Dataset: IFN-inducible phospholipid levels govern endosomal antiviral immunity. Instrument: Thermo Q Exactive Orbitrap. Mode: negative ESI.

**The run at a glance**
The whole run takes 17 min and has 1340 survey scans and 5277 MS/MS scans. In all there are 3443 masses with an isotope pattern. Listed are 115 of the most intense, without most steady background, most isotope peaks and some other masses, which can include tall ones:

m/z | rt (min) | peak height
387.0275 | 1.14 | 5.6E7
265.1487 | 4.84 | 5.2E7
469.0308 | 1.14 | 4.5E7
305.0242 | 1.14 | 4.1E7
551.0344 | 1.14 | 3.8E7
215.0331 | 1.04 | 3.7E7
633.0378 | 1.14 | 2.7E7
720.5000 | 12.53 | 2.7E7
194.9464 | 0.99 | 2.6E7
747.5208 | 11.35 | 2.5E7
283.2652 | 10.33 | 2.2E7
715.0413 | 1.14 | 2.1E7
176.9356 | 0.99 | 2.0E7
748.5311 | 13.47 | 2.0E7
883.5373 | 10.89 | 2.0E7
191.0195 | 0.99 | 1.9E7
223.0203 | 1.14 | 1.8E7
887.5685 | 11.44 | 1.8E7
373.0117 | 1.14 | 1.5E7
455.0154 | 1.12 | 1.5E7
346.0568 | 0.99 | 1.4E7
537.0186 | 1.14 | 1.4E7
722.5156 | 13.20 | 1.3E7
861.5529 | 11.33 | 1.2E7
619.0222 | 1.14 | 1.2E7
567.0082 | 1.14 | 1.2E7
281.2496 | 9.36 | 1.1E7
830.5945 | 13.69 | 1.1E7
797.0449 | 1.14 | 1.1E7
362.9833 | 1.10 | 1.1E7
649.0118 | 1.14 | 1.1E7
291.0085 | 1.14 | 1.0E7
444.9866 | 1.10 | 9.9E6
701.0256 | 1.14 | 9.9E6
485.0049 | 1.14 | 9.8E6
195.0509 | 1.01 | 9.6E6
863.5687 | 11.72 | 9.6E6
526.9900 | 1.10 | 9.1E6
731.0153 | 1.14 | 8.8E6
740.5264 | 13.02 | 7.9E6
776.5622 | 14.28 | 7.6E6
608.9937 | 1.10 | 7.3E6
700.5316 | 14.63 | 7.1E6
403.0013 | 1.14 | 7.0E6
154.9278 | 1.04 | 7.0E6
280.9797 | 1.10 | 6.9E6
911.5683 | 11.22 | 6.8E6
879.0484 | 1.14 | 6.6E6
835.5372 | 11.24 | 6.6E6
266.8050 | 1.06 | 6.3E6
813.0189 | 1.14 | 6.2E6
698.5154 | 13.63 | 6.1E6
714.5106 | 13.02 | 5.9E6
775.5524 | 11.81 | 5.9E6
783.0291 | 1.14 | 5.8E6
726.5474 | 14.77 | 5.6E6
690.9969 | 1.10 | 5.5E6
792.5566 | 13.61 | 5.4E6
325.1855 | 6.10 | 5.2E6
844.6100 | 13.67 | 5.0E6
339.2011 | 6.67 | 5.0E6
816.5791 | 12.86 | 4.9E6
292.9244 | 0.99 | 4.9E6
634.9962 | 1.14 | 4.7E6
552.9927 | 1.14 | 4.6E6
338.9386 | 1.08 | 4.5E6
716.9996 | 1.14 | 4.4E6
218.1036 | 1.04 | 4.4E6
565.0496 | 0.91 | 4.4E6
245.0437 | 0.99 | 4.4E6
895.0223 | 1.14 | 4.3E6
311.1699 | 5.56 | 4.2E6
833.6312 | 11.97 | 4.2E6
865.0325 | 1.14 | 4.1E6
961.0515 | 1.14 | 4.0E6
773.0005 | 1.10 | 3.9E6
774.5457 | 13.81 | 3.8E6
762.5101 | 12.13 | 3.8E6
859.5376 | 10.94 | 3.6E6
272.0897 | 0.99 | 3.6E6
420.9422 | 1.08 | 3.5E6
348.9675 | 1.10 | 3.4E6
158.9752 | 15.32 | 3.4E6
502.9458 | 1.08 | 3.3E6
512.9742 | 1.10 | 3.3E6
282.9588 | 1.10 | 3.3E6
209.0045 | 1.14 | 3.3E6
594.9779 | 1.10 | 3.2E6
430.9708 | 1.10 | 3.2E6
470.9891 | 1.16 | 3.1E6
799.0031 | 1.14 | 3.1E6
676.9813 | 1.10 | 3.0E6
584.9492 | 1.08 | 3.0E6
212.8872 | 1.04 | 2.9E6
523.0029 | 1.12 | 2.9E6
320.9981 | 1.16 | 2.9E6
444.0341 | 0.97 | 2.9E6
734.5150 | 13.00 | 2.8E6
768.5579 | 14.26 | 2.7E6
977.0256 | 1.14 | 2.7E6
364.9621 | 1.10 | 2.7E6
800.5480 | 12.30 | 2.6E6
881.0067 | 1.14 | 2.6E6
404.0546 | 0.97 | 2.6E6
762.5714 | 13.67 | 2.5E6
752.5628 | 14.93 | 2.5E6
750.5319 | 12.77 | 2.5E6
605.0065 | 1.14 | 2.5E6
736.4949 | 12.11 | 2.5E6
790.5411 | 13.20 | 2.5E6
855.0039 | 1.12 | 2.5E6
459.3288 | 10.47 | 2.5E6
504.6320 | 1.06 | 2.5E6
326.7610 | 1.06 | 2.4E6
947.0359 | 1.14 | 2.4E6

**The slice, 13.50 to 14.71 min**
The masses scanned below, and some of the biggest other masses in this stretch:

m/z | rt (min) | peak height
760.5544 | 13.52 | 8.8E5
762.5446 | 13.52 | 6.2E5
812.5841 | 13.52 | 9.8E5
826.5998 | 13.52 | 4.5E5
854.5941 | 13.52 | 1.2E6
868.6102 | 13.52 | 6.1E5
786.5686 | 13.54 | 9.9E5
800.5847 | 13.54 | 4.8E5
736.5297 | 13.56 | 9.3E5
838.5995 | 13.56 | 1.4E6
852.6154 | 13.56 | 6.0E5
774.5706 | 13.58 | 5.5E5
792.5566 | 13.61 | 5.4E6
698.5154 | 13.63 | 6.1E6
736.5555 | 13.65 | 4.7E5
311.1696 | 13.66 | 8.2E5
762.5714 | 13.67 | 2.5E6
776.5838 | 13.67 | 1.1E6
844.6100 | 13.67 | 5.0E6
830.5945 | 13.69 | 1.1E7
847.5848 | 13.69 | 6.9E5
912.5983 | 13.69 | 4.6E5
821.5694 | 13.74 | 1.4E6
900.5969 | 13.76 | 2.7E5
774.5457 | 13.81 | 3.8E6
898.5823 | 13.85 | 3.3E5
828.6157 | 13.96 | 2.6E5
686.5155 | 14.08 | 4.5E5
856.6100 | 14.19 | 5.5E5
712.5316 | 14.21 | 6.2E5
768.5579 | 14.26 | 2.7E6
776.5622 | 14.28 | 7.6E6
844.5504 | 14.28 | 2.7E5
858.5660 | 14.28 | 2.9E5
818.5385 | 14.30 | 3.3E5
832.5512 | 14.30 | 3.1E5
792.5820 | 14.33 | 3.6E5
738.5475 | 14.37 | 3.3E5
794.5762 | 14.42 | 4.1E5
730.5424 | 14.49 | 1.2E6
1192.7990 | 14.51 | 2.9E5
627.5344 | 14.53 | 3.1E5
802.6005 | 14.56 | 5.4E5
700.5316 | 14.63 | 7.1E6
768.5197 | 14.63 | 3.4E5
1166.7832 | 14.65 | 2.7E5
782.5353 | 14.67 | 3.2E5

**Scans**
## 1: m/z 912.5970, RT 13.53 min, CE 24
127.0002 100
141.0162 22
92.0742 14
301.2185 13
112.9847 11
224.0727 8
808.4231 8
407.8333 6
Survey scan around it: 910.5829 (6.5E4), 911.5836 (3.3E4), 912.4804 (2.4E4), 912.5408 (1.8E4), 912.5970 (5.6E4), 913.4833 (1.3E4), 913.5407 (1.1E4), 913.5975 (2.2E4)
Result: The ion is C47H88NNaO12P-. This ion alone may not settle the call.

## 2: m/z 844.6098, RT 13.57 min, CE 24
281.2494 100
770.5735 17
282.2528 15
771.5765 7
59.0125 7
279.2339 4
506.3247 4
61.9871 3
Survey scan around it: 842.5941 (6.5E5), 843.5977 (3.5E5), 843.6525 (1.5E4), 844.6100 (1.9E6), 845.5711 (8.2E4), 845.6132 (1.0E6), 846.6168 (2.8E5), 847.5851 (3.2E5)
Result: The fragments point to phosphatidylcholine: PC 18:1_18:1, C44H84NO8P, [M+CH3COO]-.
Assigned peaks:
  279.2339: C18H31O2-
  281.2494: C18H33O2-
  770.5735: C43H81NO8P- loss of C3H6O2

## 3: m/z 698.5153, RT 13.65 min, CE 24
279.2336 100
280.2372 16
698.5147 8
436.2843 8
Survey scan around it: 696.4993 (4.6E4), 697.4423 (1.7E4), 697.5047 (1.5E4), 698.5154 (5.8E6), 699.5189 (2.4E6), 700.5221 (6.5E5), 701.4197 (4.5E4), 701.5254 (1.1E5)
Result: Likely formula C39H74NO7P ([M-H]-, ion C39H73NO7P-). Confidence 0.97. Class: Glycerophospholipids.
Assigned peaks:
  279.2336: C18H31O2-
  436.2843: C21H43NO6P-
  698.5147: precursor

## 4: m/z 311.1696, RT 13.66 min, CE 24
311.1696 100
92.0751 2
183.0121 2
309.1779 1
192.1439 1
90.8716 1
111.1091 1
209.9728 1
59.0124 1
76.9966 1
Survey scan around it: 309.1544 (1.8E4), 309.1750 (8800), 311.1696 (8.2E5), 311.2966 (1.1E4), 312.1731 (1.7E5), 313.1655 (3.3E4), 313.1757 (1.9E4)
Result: The ion is C17H27O3S-. This scan alone may not settle the call.

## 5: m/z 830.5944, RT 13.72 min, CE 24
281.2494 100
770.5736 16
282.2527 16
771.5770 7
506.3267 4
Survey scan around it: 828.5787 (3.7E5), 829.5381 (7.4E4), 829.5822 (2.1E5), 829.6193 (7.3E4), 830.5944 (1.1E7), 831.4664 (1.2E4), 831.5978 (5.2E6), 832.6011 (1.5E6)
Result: Elutes with scan 2, and the two masses fit one molecule, C44H84NO8P, as [M+CH3COO]- there and [M+HCOO]- here. phosphatidylcholine; PC 18:1_18:1; C44H84NO8P; [M+HCOO]-.
Assigned peaks:
  281.2494: C18H33O2-
  770.5736: C43H81NO8P- loss of C2H4O2

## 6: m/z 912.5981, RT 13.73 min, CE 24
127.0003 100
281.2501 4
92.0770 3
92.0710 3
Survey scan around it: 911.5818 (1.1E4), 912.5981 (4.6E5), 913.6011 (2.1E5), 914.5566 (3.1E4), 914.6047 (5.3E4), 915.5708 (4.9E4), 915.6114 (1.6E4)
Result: The ion is C47H88NNaO12P-. This ion alone may not settle the call.

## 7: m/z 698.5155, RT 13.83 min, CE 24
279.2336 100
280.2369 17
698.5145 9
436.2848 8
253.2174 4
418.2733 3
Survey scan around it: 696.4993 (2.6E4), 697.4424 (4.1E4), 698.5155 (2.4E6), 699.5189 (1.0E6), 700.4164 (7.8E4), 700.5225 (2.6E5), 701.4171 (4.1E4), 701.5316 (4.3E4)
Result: Likely formula C39H74NO7P ([M-H]-, ion C39H73NO7P-). Confidence 0.97. Class: Glycerophospholipids.
Assigned peaks:
  253.2174: C16H29O2-
  279.2336: C18H31O2-
  436.2848: C21H43NO6P-
  698.5145: precursor

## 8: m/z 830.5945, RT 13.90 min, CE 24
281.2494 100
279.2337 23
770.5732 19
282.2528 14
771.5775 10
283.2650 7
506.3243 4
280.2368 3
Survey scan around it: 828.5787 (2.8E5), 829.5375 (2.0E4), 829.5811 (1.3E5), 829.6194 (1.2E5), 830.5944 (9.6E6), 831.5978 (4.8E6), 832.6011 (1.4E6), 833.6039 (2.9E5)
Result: This mass peaks at the same time as that of scan 2, and the two masses fit one molecule, C44H84NO8P, as [M+CH3COO]- there and [M+HCOO]- here. [M+HCOO]- of PC 18:1_18:1, C44H84NO8P (rule-based lipid annotation).
Assigned peaks:
  279.2337: C18H31O2-
  281.2494: C18H33O2-
  283.2650: C18H35O2-
  770.5732: C43H81NO8P- loss of C2H4O2

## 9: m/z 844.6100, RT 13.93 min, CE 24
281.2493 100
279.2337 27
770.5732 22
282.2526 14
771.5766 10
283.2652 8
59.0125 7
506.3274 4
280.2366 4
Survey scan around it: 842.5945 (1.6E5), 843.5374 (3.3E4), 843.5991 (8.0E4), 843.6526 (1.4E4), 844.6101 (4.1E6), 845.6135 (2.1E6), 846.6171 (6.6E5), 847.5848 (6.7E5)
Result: Fragments are those of a phosphatidylcholine. Mass fits PC 18:1_18:1, C44H84NO8P, as [M+CH3COO]-.
Assigned peaks:
  279.2337: C18H31O2-
  281.2493: C18H33O2-
  283.2652: C18H35O2-
  770.5732: C43H81NO8P- loss of C3H6O2

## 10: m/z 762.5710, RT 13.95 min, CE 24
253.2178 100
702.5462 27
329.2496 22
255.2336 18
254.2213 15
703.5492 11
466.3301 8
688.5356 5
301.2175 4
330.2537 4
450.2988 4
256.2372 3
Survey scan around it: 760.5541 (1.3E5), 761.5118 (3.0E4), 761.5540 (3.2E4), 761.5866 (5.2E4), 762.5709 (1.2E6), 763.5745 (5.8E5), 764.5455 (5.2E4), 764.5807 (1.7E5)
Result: Tentatively the lipid PC O-32:1 (C40H80NO7P, [M+HCOO]-). Confidence 0.70.
Assigned peaks:
  253.2178: C16H29O2-
  255.2336: C16H31O2-
  301.2175: C20H29O2-
  329.2496: C22H33O2-
  466.3301: C23H49NO6P-
  702.5462: C39H77NO7P- loss of C2H4O2

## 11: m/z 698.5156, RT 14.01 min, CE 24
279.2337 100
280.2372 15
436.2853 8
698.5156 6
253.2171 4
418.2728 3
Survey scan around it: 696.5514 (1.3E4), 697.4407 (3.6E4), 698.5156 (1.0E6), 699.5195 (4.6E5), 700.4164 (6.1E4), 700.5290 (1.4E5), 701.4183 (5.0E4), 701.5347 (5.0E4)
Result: Likely formula C39H74NO7P ([M-H]-, ion C39H73NO7P-). Confidence 0.97. Class: Glycerophospholipids.
Assigned peaks:
  253.2171: C16H29O2-
  279.2337: C18H31O2-
  436.2853: C21H43NO6P-
  698.5156: precursor

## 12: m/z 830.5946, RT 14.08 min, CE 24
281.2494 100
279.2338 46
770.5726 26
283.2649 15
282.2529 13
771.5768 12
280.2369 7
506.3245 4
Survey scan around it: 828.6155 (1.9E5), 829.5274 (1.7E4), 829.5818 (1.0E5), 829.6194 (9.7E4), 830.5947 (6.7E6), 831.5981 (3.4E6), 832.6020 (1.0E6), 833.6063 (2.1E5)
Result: This mass peaks at the same time as that of scan 2, and together they fit one molecule, C44H84NO8P, as [M+CH3COO]- there and [M+HCOO]- here. The fragments point to phosphatidylcholine: PC 18:1_18:1, C44H84NO8P, [M+HCOO]-.
Assigned peaks:
  279.2338: C18H31O2-
  281.2494: C18H33O2-
  283.2649: C18H35O2-
  770.5726: C43H81NO8P- loss of C2H4O2

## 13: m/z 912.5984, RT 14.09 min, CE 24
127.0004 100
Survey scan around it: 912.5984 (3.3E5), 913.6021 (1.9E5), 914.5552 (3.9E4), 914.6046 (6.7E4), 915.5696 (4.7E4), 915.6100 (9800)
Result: Ion formula probably C47H88NNaO12P-. This ion alone may not settle the call.

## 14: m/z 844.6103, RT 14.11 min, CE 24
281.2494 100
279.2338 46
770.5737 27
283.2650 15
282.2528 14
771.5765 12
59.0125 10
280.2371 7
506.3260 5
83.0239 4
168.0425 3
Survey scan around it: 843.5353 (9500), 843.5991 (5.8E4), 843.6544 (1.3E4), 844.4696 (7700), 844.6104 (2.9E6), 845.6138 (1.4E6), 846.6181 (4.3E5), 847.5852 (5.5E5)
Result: Fragments are those of a phosphatidylcholine. Mass fits PC 18:1_18:1, C44H84NO8P, as [M+CH3COO]-.
Assigned peaks:
  279.2338: C18H31O2-
  281.2494: C18H33O2-
  283.2650: C18H35O2-
  506.3260: C25H49NO7P-
  770.5737: C43H81NO8P- loss of C3H6O2

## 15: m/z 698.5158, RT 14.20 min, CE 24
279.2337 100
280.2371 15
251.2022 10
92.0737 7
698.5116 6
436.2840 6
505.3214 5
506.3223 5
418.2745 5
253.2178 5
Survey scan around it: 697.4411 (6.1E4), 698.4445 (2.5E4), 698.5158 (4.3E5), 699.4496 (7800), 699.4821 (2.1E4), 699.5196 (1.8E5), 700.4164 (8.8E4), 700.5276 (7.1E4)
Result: Likely formula C39H74NO7P ([M-H]-, ion C39H73NO7P-). Confidence 0.95. Class: Glycerophospholipids.
Assigned peaks:
  251.2022: C16H27O2-
  253.2178: C16H29O2-
  279.2337: C18H31O2-
  418.2745: C21H41NO5P-
  436.2840: C21H43NO6P-
  698.5116: precursor

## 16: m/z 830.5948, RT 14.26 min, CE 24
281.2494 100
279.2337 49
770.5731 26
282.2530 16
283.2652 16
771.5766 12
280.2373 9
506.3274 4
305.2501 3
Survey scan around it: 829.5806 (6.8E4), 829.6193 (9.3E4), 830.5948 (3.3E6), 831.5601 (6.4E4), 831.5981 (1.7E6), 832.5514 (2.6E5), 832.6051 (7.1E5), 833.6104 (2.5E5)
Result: This mass peaks at the same time as that of scan 2, and together they fit one molecule, C44H84NO8P, as [M+CH3COO]- there and [M+HCOO]- here. PC 18:1_18:1, C44H84NO8P, [M+HCOO]-; phosphatidylcholine by its class-specific fragments.
Assigned peaks:
  279.2337: C18H31O2-
  281.2494: C18H33O2-
  283.2652: C18H35O2-
  770.5731: C43H81NO8P- loss of C2H4O2

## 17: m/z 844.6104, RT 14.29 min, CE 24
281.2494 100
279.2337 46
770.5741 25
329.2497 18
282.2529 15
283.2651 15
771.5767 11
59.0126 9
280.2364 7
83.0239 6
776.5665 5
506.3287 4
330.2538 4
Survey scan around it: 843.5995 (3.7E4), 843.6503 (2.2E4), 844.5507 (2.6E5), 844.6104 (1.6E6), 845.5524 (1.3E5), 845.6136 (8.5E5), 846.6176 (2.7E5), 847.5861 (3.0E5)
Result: Level 3: PC 18:1_18:1 | C44H84NO8P | [M+CH3COO]-.
Assigned peaks:
  279.2337: C18H31O2-
  281.2494: C18H33O2-
  283.2651: C18H35O2-
  329.2497: C22H33O2-
  770.5741: C43H81NO8P- loss of C3H6O2

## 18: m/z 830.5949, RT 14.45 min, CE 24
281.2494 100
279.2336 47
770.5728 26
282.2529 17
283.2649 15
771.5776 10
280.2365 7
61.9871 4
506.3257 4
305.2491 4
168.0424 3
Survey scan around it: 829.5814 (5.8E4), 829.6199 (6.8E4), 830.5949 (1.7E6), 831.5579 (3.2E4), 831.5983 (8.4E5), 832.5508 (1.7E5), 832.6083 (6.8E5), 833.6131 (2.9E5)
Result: This mass peaks at the same time as that of scan 2, and together they fit one molecule, C44H84NO8P, as [M+CH3COO]- there and [M+HCOO]- here. Fragments are those of a phosphatidylcholine. Mass fits PC 18:1_18:1, C44H84NO8P, as [M+HCOO]-. Double-bond positions are not determined.
Assigned peaks:
  279.2336: C18H31O2-
  281.2494: C18H33O2-
  283.2649: C18H35O2-
  770.5728: C43H81NO8P- loss of C2H4O2

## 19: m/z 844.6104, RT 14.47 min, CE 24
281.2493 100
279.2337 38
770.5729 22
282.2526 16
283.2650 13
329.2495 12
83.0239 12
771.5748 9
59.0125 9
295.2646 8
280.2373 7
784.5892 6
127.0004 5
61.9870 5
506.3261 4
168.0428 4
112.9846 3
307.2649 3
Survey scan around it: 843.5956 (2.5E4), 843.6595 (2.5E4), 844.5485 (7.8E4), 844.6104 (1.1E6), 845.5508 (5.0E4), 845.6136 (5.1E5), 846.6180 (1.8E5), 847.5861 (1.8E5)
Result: Likely formula C44H84NO8P ([M+CH3COO]-, ion C46H87NO10P-). Confidence 0.96. Class: Glycerophospholipids.
Assigned peaks:
  168.0428: C4H11NO4P-
  279.2337: C18H31O2-
  281.2493: C18H33O2-
  283.2650: C18H35O2-
  295.2646: C19H35O2-
  329.2495: C22H33O2-
  506.3261: C25H49NO7P-
  770.5729: C43H81NO8P- loss of C3H6O2
  784.5892: C44H83NO8P- loss of C2H4O2

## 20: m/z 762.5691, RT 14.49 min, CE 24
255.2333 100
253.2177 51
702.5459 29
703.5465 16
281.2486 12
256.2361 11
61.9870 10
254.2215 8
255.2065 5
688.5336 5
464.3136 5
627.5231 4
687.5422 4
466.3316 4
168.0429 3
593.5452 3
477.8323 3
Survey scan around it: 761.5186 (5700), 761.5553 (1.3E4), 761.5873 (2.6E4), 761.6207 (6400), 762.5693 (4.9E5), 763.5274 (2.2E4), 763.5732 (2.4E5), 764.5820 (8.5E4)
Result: The ion is C41H81NO9P-. Confidence 0.98. Class: Glycerophospholipids.
Assigned peaks:
  253.2177: C16H29O2-
  255.2333: C16H31O2-
  281.2486: C18H33O2-
  702.5459: C39H77NO7P- loss of C2H4O2

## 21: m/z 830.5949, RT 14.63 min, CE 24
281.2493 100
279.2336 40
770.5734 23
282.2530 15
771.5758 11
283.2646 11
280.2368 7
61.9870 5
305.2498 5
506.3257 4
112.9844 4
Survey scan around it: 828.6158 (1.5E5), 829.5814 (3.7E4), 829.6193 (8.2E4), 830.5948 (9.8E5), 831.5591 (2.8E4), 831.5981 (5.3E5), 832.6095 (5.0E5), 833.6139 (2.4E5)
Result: This mass peaks at the same time as that of scan 2, and together they fit one molecule, C44H84NO8P, as [M+CH3COO]- there and [M+HCOO]- here. Lipid: PC 18:1_18:1 (C44H84NO8P, [M+HCOO]-).
Assigned peaks:
  279.2336: C18H31O2-
  281.2493: C18H33O2-
  283.2646: C18H35O2-
  305.2498: C20H33O2-
  506.3257: C25H49NO7P-
  770.5734: C43H81NO8P- loss of C2H4O2

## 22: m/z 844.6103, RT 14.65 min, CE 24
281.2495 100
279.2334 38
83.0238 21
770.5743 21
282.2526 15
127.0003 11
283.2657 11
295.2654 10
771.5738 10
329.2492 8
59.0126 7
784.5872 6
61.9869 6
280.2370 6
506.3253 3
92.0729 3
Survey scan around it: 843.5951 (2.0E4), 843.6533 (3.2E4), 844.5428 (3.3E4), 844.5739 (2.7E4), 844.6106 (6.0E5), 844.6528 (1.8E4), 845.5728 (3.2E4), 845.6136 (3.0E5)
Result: Likely formula C44H84NO8P ([M+CH3COO]-, ion C46H87NO10P-). Confidence 0.96. Class: Glycerophospholipids.
Assigned peaks:
  279.2334: C18H31O2-
  281.2495: C18H33O2-
  283.2657: C18H35O2-
  295.2654: C19H35O2-
  329.2492: C22H33O2-
  770.5743: C43H81NO8P- loss of C3H6O2
  784.5872: C44H83NO8P- loss of C2H4O2

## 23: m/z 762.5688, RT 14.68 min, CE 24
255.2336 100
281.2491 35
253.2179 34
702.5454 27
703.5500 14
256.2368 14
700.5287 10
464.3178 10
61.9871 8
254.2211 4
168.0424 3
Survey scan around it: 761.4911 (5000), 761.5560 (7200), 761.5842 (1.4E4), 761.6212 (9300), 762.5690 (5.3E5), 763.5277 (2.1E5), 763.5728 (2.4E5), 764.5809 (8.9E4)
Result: Likely formula C40H80NO7P ([M+HCOO]-, ion C41H81NO9P-). Confidence 0.92. Class: Glycerophospholipids.
Assigned peaks:
  253.2179: C16H29O2-
  255.2336: C16H31O2-
  281.2491: C18H33O2-
  700.5287: C39H75NO7P- loss of C2H6O2
  702.5454: C39H77NO7P- loss of C2H4O2

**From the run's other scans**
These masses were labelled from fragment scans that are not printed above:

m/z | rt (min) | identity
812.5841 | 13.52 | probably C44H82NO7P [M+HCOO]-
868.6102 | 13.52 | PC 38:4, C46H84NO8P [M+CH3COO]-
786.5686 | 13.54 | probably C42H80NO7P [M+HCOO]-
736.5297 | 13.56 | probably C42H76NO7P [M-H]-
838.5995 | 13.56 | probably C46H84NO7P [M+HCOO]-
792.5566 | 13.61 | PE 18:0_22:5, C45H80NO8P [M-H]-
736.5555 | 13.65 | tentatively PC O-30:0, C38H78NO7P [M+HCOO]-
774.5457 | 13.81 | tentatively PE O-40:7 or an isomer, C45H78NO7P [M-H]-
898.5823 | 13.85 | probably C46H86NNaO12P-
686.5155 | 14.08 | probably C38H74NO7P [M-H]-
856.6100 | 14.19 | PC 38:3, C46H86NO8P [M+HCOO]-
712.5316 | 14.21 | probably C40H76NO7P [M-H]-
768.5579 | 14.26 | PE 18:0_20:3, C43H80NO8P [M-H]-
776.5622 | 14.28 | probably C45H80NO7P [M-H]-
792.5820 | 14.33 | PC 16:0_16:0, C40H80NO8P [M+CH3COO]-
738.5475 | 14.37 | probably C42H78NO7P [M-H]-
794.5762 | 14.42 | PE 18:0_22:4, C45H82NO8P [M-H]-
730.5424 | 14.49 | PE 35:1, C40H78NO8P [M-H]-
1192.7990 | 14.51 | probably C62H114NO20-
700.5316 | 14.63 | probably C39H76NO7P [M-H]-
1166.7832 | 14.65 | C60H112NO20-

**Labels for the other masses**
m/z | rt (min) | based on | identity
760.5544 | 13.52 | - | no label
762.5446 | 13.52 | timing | probably [M+Na-2H]- of the molecule that gives 786.5686 (C42H80NO7P)
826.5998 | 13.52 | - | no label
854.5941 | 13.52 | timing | probably [M+HCOO]- of the molecule that gives 868.6102 (PC 38:4)
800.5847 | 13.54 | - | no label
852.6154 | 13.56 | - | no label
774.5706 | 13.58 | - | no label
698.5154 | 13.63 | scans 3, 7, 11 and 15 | probably C39H74NO7P [M-H]-
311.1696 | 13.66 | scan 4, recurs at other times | probably C17H27O3S- (perhaps background, or a peak's tail)
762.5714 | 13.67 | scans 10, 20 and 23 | tentatively PC O-32:1, C40H80NO7P [M+HCOO]-
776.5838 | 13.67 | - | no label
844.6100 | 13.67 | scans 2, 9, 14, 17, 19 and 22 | PC 18:1_18:1, C44H84NO8P [M+CH3COO]-
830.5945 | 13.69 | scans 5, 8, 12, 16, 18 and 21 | PC 18:1_18:1, C44H84NO8P [M+HCOO]-
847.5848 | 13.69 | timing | probably [M+NO3]- of the molecule that gives 830.5945 (PC 18:1_18:1)
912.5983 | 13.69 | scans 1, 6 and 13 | probably C47H88NNaO12P-
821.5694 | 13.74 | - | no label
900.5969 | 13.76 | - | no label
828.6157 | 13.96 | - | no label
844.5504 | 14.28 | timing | probably [M-H+HCOONa]- of the molecule that gives 776.5622 (C45H80NO7P)
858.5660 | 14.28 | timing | probably [M-H+CH3COONa]- of the molecule that gives 776.5622 (C45H80NO7P)
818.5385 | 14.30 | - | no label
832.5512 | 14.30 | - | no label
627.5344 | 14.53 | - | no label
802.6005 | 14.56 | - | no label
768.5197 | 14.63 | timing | probably [M-H+HCOONa]- of the molecule that gives 700.5316 (C39H76NO7P)
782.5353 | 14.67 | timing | probably [M-H+CH3COONa]- of the molecule that gives 700.5316 (C39H76NO7P)

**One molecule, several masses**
- At 13.52 min, 2 masses probably come from one molecule, PC 38:4 (C46H84NO8P): 868.6102 [M+CH3COO]- and 854.5941 [M+HCOO]-.
- At 13.54 min, 2 masses probably come from one molecule, C42H80NO7P: 786.5686 [M+HCOO]- and 762.5446 [M+Na-2H]-.
- At 13.69 min, 2 masses probably come from one molecule, PC 18:1_18:1 (C44H84NO8P): 830.5945 [M+HCOO]- and 847.5848 [M+NO3]-.
- At 14.28 min, 3 masses probably come from one molecule, C45H80NO7P: 776.5622 [M-H]-, 844.5504 [M-H+HCOONa]- and 858.5660 [M-H+CH3COONa]-.
- At 14.63 min, 3 masses probably come from one molecule, C39H76NO7P: 700.5316 [M-H]-, 768.5197 [M-H+HCOONa]- and 782.5353 [M-H+CH3COONa]-.